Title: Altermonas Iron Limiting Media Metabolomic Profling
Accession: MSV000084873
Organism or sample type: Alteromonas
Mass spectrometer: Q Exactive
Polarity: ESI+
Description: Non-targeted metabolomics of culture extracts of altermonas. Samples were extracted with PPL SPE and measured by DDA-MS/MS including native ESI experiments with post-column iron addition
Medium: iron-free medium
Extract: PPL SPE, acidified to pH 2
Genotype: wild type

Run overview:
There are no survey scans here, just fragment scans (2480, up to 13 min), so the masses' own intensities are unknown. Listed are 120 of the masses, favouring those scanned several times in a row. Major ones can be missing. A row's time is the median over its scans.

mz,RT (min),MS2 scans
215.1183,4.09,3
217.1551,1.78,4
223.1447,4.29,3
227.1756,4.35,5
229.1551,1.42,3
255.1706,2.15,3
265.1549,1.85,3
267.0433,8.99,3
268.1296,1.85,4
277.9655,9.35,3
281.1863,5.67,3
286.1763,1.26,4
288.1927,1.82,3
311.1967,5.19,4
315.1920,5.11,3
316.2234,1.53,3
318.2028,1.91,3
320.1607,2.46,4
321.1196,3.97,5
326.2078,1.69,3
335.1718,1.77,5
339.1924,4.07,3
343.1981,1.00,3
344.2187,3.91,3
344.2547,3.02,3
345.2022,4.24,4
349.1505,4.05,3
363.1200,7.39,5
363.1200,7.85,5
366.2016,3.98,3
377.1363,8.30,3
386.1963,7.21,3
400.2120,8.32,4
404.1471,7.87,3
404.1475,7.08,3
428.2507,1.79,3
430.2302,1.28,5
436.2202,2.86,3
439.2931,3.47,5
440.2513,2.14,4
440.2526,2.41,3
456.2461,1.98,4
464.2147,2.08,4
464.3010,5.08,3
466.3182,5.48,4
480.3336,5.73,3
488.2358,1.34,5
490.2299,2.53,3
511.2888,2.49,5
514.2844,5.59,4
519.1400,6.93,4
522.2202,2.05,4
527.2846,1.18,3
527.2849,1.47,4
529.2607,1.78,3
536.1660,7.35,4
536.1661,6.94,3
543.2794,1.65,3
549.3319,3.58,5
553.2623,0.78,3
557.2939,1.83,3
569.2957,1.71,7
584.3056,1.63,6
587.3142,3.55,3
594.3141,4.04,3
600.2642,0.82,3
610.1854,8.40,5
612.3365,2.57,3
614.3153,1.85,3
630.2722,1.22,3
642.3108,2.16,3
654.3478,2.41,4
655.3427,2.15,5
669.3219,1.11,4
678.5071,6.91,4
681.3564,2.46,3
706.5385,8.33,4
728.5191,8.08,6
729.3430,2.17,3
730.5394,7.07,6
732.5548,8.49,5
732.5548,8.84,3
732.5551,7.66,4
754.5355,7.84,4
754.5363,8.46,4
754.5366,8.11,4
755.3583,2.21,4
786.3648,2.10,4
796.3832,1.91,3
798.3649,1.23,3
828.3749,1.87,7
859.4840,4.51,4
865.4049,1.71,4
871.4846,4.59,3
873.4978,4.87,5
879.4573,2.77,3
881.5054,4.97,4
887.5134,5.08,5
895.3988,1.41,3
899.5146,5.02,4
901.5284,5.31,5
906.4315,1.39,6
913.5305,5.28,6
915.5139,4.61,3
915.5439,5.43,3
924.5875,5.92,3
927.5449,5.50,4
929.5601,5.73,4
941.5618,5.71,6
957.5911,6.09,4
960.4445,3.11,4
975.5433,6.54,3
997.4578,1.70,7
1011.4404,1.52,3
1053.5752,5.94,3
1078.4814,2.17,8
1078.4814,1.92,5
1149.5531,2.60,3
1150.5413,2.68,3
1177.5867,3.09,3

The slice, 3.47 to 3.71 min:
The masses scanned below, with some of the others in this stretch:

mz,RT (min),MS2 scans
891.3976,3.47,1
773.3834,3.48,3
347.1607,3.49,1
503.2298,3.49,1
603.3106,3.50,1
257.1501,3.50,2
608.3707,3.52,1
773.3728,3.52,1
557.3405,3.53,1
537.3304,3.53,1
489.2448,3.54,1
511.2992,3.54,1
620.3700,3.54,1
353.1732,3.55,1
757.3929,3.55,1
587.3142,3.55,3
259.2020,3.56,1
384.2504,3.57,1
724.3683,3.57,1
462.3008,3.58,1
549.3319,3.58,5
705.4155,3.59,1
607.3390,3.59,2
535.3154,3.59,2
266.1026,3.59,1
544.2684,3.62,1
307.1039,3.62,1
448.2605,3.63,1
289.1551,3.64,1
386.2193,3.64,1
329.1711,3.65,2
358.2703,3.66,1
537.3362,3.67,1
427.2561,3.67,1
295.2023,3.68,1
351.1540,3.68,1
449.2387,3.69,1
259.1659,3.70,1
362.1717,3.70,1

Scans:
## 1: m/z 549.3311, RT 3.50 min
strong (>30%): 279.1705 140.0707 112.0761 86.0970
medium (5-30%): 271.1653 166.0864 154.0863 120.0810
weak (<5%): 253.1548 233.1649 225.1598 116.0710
Tentative formulas, best first: C26H50N2O8P+, score 0.20; C33H45N2O5+, score 0.09. Fragments with one fitting formula: 120.0810 C8H10N+, 112.0761 C6H10NO+, 86.0970 C5H12N+. Possible markers: 86.0970 (leucine or isoleucine immonium).

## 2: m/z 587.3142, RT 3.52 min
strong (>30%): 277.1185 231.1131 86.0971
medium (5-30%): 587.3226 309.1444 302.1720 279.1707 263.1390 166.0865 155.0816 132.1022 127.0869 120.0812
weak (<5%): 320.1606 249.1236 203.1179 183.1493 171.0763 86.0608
Fragments with one fitting formula: 132.1022 C6H14NO2+, 127.0869 C6H11N2O+, 120.0812 C8H10N+, 86.0971 C5H12N+. Possible markers: 86.0971 (leucine or isoleucine immonium).

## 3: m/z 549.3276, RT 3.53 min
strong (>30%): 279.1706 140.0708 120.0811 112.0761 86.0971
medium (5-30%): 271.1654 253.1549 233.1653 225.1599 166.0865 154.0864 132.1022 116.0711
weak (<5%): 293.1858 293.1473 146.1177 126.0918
Fragments with one fitting formula: 132.1022 C6H14NO2+, 120.0811 C8H10N+, 116.0711 C5H10NO2+, 112.0761 C6H10NO+, 86.0971 C5H12N+. Possible markers: 120.0811 (phenylalanine immonium), 86.0971 (leucine or isoleucine immonium).

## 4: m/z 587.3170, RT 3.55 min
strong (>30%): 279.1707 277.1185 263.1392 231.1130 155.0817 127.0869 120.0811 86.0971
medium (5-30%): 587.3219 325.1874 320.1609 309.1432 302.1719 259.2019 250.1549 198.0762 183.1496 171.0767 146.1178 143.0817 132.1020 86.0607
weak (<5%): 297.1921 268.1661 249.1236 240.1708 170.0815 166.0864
Ion C29H43N6O7+, likely [M+H]+ of C29H42N6O7; structure open. Likely class: Polypeptides. This scan alone may not settle the call.
Peak formulas, by exact mass:
- 86.0607 = C4H8NO+
- 86.0971 = C5H12N+
- 120.0811 = C8H10N+
- 127.0869 = C6H11N2O+
- 132.1020 = C6H14NO2+
- 143.0817 = C6H11N2O2+
- 146.1178 = C7H16NO2+
- 155.0817 = C7H11N2O2+
- 166.0864 = C9H12NO2+
- 171.0767 = C7H11N2O3+
- 183.1496 = C10H19N2O+
- 198.0762 = C9H12NO4+
- 231.1130 = C13H15N2O2+
- 249.1236 = C13H17N2O3+
- 250.1549 = C13H20N3O2+
- 259.2019 = C13H27N2O3+
- 263.1392 = C14H19N2O3+
- 268.1661 = C13H22N3O3+
- 277.1185 = C14H17N2O4+
- 279.1707 = C15H23N2O3+
- 302.1719 = C13H24N3O5+
- 320.1609 = C16H22N3O4+
- 325.1874 = C15H25N4O4+
- 587.3219 = C29H43N6O7+ precursor
Candidates for C29H42N6O7 [M+H]+, with the chance of each:
- CC(C)CC(NC(=O)C1CCCN1C(=O)CN)C(=O)NCC(=O)N1CCCC1C(=O)NC(Cc1ccccc1)C(=O)O (in silico) (10%)
- none of these (90%)

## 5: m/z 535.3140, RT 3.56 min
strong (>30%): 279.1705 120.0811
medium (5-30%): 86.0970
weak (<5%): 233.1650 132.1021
Tentative formulas, best first: C27H43N4O7+, score 0.12. Fragments with one fitting formula: 120.0811 C8H10N+, 86.0970 C5H12N+. Possible markers: 120.0811 (phenylalanine immonium).

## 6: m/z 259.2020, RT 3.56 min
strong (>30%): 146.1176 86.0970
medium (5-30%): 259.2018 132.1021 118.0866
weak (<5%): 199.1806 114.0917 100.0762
[M+H]+ of C13H26N2O3; a weak lead is Leu-leu-ome, COC(=O)C(CC(C)C)NC(=O)C(N)CC(C)C or something close to it. Likely class: Carboxylic acids and derivatives.
Peak formulas, by exact mass:
- 86.0970 = C5H12N+
- 100.0762 = C5H10NO+
- 118.0866 = C5H12NO2+
- 132.1021 = C6H14NO2+
- 146.1176 = C7H16NO2+
- 259.2018 = C13H27N2O3+ precursor

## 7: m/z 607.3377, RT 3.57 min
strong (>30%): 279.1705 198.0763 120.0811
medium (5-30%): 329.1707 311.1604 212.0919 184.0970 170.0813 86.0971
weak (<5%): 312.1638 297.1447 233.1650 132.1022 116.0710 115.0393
Tentative formulas, best first: C35H47N2O7+, score 0.16. Fragments with one fitting formula: 120.0811 C8H10N+, 86.0971 C5H12N+. Possible markers: 120.0811 (phenylalanine immonium).

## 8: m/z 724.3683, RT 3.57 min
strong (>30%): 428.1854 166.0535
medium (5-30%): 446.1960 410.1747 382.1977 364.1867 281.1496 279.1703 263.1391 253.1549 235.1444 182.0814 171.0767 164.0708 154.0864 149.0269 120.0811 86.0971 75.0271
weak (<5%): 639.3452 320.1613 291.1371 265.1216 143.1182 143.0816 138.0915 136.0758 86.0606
Fragments with one fitting formula: 171.0767 C7H11N2O3+, 120.0811 C8H10N+, 86.0971 C5H12N+. Possible markers: 120.0811 (phenylalanine immonium).

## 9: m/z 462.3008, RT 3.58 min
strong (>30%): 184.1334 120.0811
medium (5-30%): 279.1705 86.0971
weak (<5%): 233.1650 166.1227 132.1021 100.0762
Fragments with one fitting formula: 120.0811 C8H10N+, 86.0971 C5H12N+. Possible markers: 120.0811 (phenylalanine immonium).

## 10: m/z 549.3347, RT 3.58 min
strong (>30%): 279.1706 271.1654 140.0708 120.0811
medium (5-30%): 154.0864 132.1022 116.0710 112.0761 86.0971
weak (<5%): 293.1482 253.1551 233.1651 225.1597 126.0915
Tentative formulas, best first: C30H49N2O5S+, score 0.10. Fragments with one fitting formula: 132.1022 C6H14NO2+, 120.0811 C8H10N+, 116.0710 C5H10NO2+, 112.0761 C6H10NO+, 86.0971 C5H12N+. Possible markers: 120.0811 (phenylalanine immonium).

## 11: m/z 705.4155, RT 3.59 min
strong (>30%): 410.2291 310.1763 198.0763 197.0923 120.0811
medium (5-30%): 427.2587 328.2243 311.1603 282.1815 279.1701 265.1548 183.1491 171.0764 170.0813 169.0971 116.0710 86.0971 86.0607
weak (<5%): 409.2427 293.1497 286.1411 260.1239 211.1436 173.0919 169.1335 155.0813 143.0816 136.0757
Fragments with one fitting formula: 171.0764 C7H11N2O3+, 120.0811 C8H10N+, 116.0710 C5H10NO2+, 86.0971 C5H12N+, 86.0607 C4H8NO+. Possible markers: 120.0811 (phenylalanine immonium), 86.0971 (leucine or isoleucine immonium).

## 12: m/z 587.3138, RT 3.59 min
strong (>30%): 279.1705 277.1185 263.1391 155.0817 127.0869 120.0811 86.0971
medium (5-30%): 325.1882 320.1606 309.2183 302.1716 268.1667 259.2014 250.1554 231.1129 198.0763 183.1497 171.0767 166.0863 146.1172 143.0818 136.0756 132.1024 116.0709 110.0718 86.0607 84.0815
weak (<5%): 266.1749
Tentative formulas, best first: C23H47N4O13+, score 0.16; C35H43N2O6+, score 0.09. Fragments with one fitting formula: 171.0767 C7H11N2O3+, 143.0818 C6H11N2O2+, 132.1024 C6H14NO2+, 127.0869 C6H11N2O+, 120.0811 C8H10N+, 116.0709 C5H10NO2+, 86.0971 C5H12N+, 86.0607 C4H8NO+, 84.0815 C5H10N+. Possible markers: 120.0811 (phenylalanine immonium), 86.0971 (leucine or isoleucine immonium).

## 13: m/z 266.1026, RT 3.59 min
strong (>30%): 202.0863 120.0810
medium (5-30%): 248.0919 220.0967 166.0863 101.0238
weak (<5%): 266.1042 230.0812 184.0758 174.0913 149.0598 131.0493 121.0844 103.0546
Likely N-succinyl-phenylalanine, O=C(O)CCC(=O)NC(Cc1ccccc1)C(=O)O (C13H15NO5, [M+H]+). Likely class: Carboxylic acids and derivatives.
Peak formulas, by exact mass:
- 101.0238 = C4H5O3+ from *C(=O)CCC(=O)O
- 120.0810 = C8H10N+ phenylalanine immonium
- 131.0493 = C9H7O+
- 166.0863 = C9H12NO2+ from *NC(Cc1ccccc1)C(=O)O
- 202.0863 = C12H12NO2+
- 220.0967 = C12H14NO3+
- 230.0812 = C13H12NO3+
- 248.0919 = C13H14NO4+
- 266.1042 = C13H16NO5+ precursor
Candidates for C13H15NO5 [M+H]+, with the chance of each:
- N-succinyl-phenylalanine, O=C(O)CCC(=O)NC(Cc1ccccc1)C(=O)O (74%)
- none of these (26%)

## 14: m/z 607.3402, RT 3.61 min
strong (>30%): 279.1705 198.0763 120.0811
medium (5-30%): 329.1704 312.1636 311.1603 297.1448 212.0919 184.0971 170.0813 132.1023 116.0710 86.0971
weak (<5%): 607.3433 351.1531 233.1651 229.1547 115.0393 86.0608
Fragments with one fitting formula: 132.1023 C6H14NO2+, 120.0811 C8H10N+, 116.0710 C5H10NO2+, 86.0971 C5H12N+. Possible markers: 120.0811 (phenylalanine immonium).

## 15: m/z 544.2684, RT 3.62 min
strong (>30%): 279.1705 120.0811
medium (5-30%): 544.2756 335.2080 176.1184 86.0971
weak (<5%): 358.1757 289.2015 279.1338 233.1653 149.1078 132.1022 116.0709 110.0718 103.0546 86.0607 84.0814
Fragments with one fitting formula: 120.0811 C8H10N+, 86.0971 C5H12N+. Possible markers: 120.0811 (phenylalanine immonium), 86.0971 (leucine or isoleucine immonium).

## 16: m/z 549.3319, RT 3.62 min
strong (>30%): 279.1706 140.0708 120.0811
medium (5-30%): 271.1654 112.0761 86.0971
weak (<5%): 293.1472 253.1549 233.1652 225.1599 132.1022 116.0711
Tentative formulas, best first: C33H45N2O5+, score 0.27; C26H50N2O8P+, score 0.11. Fragments with one fitting formula: 140.0708 C7H10NO2+, 120.0811 C8H10N+, 112.0761 C6H10NO+, 86.0971 C5H12N+. Possible markers: 120.0811 (phenylalanine immonium).

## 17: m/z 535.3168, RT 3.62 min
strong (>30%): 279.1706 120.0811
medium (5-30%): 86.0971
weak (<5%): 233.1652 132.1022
Tentative formulas, best first: C32H43N2O5+, score 0.46. Fragments with one fitting formula: 120.0811 C8H10N+, 86.0971 C5H12N+. Possible markers: 120.0811 (phenylalanine immonium).

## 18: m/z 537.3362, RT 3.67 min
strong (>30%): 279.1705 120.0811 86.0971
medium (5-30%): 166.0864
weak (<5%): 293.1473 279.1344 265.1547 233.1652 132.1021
Tentative formulas, best first: C29H49N2O5S+, score 0.41. Fragments with one fitting formula: 120.0811 C8H10N+, 86.0971 C5H12N+. Possible markers: 120.0811 (phenylalanine immonium), 86.0971 (leucine or isoleucine immonium).

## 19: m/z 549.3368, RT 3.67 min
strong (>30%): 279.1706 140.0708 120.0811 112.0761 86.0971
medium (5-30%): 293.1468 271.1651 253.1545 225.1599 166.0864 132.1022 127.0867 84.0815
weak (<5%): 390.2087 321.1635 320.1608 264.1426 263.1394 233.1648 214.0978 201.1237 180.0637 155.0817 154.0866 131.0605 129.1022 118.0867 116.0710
Tentative formulas, best first: C30H49N2O5S+, score 0.42. Fragments with one fitting formula: 140.0708 C7H10NO2+, 132.1022 C6H14NO2+, 127.0867 C6H11N2O+, 120.0811 C8H10N+, 112.0761 C6H10NO+, 86.0971 C5H12N+, 84.0815 C5H10N+. Possible markers: 120.0811 (phenylalanine immonium), 86.0971 (leucine or isoleucine immonium).

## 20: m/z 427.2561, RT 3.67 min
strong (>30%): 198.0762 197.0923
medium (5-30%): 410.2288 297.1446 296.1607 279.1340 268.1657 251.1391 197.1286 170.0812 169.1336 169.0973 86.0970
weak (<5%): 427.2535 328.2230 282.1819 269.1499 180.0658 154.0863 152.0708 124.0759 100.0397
Ion C20H35N4O6+, likely [M+H]+ of C20H34N4O6; structure open. Another ion of the same compound would help confirm this.
Peak formulas, by exact mass:
- 86.0970 = C5H12N+
- 124.0759 = C7H10NO+
- 152.0708 = C8H10NO2+
- 169.0973 = C8H13N2O2+
- 169.1336 = C9H17N2O+
- 170.0812 = C8H12NO3+
- 197.0923 = C9H13N2O3+
- 197.1286 = C10H17N2O2+
- 198.0762 = C9H12NO4+
- 251.1391 = C13H19N2O3+
- 268.1657 = C13H22N3O3+
- 279.1340 = C14H19N2O4+
- 296.1607 = C14H22N3O4+
- 297.1446 = C14H21N2O5+
- 410.2288 = C20H32N3O6+
- 427.2535 = C20H35N4O6+ precursor

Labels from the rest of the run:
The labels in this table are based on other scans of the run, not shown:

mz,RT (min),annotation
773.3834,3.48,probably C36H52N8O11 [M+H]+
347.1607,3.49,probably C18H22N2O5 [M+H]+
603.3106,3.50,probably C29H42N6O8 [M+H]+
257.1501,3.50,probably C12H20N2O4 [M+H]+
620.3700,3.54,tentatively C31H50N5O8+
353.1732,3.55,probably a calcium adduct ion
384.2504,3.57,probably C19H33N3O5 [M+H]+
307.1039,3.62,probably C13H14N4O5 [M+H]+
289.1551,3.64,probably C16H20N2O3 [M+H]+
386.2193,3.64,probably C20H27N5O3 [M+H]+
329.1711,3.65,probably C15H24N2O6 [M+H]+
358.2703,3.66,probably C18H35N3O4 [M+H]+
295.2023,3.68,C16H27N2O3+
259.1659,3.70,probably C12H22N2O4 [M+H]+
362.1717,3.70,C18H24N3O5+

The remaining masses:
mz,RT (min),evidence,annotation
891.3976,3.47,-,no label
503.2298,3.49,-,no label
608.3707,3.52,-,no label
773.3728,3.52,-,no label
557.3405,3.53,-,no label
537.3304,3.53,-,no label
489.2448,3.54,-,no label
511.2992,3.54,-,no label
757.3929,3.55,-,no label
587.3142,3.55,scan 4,probably C29H42N6O7 [M+H]+
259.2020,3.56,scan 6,"tentatively Leu-leu-ome or an isomer, C13H26N2O3 [M+H]+"
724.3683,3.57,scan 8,no label
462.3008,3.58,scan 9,no label
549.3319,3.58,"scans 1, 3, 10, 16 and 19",no label
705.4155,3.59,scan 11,no label
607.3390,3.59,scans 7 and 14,no label
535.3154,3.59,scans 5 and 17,no label
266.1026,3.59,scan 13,"likely N-succinyl-phenylalanine, C13H15NO5 [M+H]+"
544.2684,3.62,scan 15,no label
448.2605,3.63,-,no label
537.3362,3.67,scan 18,no label
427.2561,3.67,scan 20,probably C20H34N4O6 [M+H]+
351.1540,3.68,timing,probably [M+Na]+ of the molecule that gives 329.1711 (C15H24N2O6)
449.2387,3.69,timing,probably [M+Na]+ of the molecule that gives 427.2561 (C20H34N4O6)

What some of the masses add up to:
- At 3.65 min, 2 masses probably come from one molecule, C15H24N2O6: 329.1711 [M+H]+ and 351.1540 [M+Na]+.
- At 3.67 min, 2 masses probably come from one molecule, C20H34N4O6: 427.2561 [M+H]+ and 449.2387 [M+Na]+.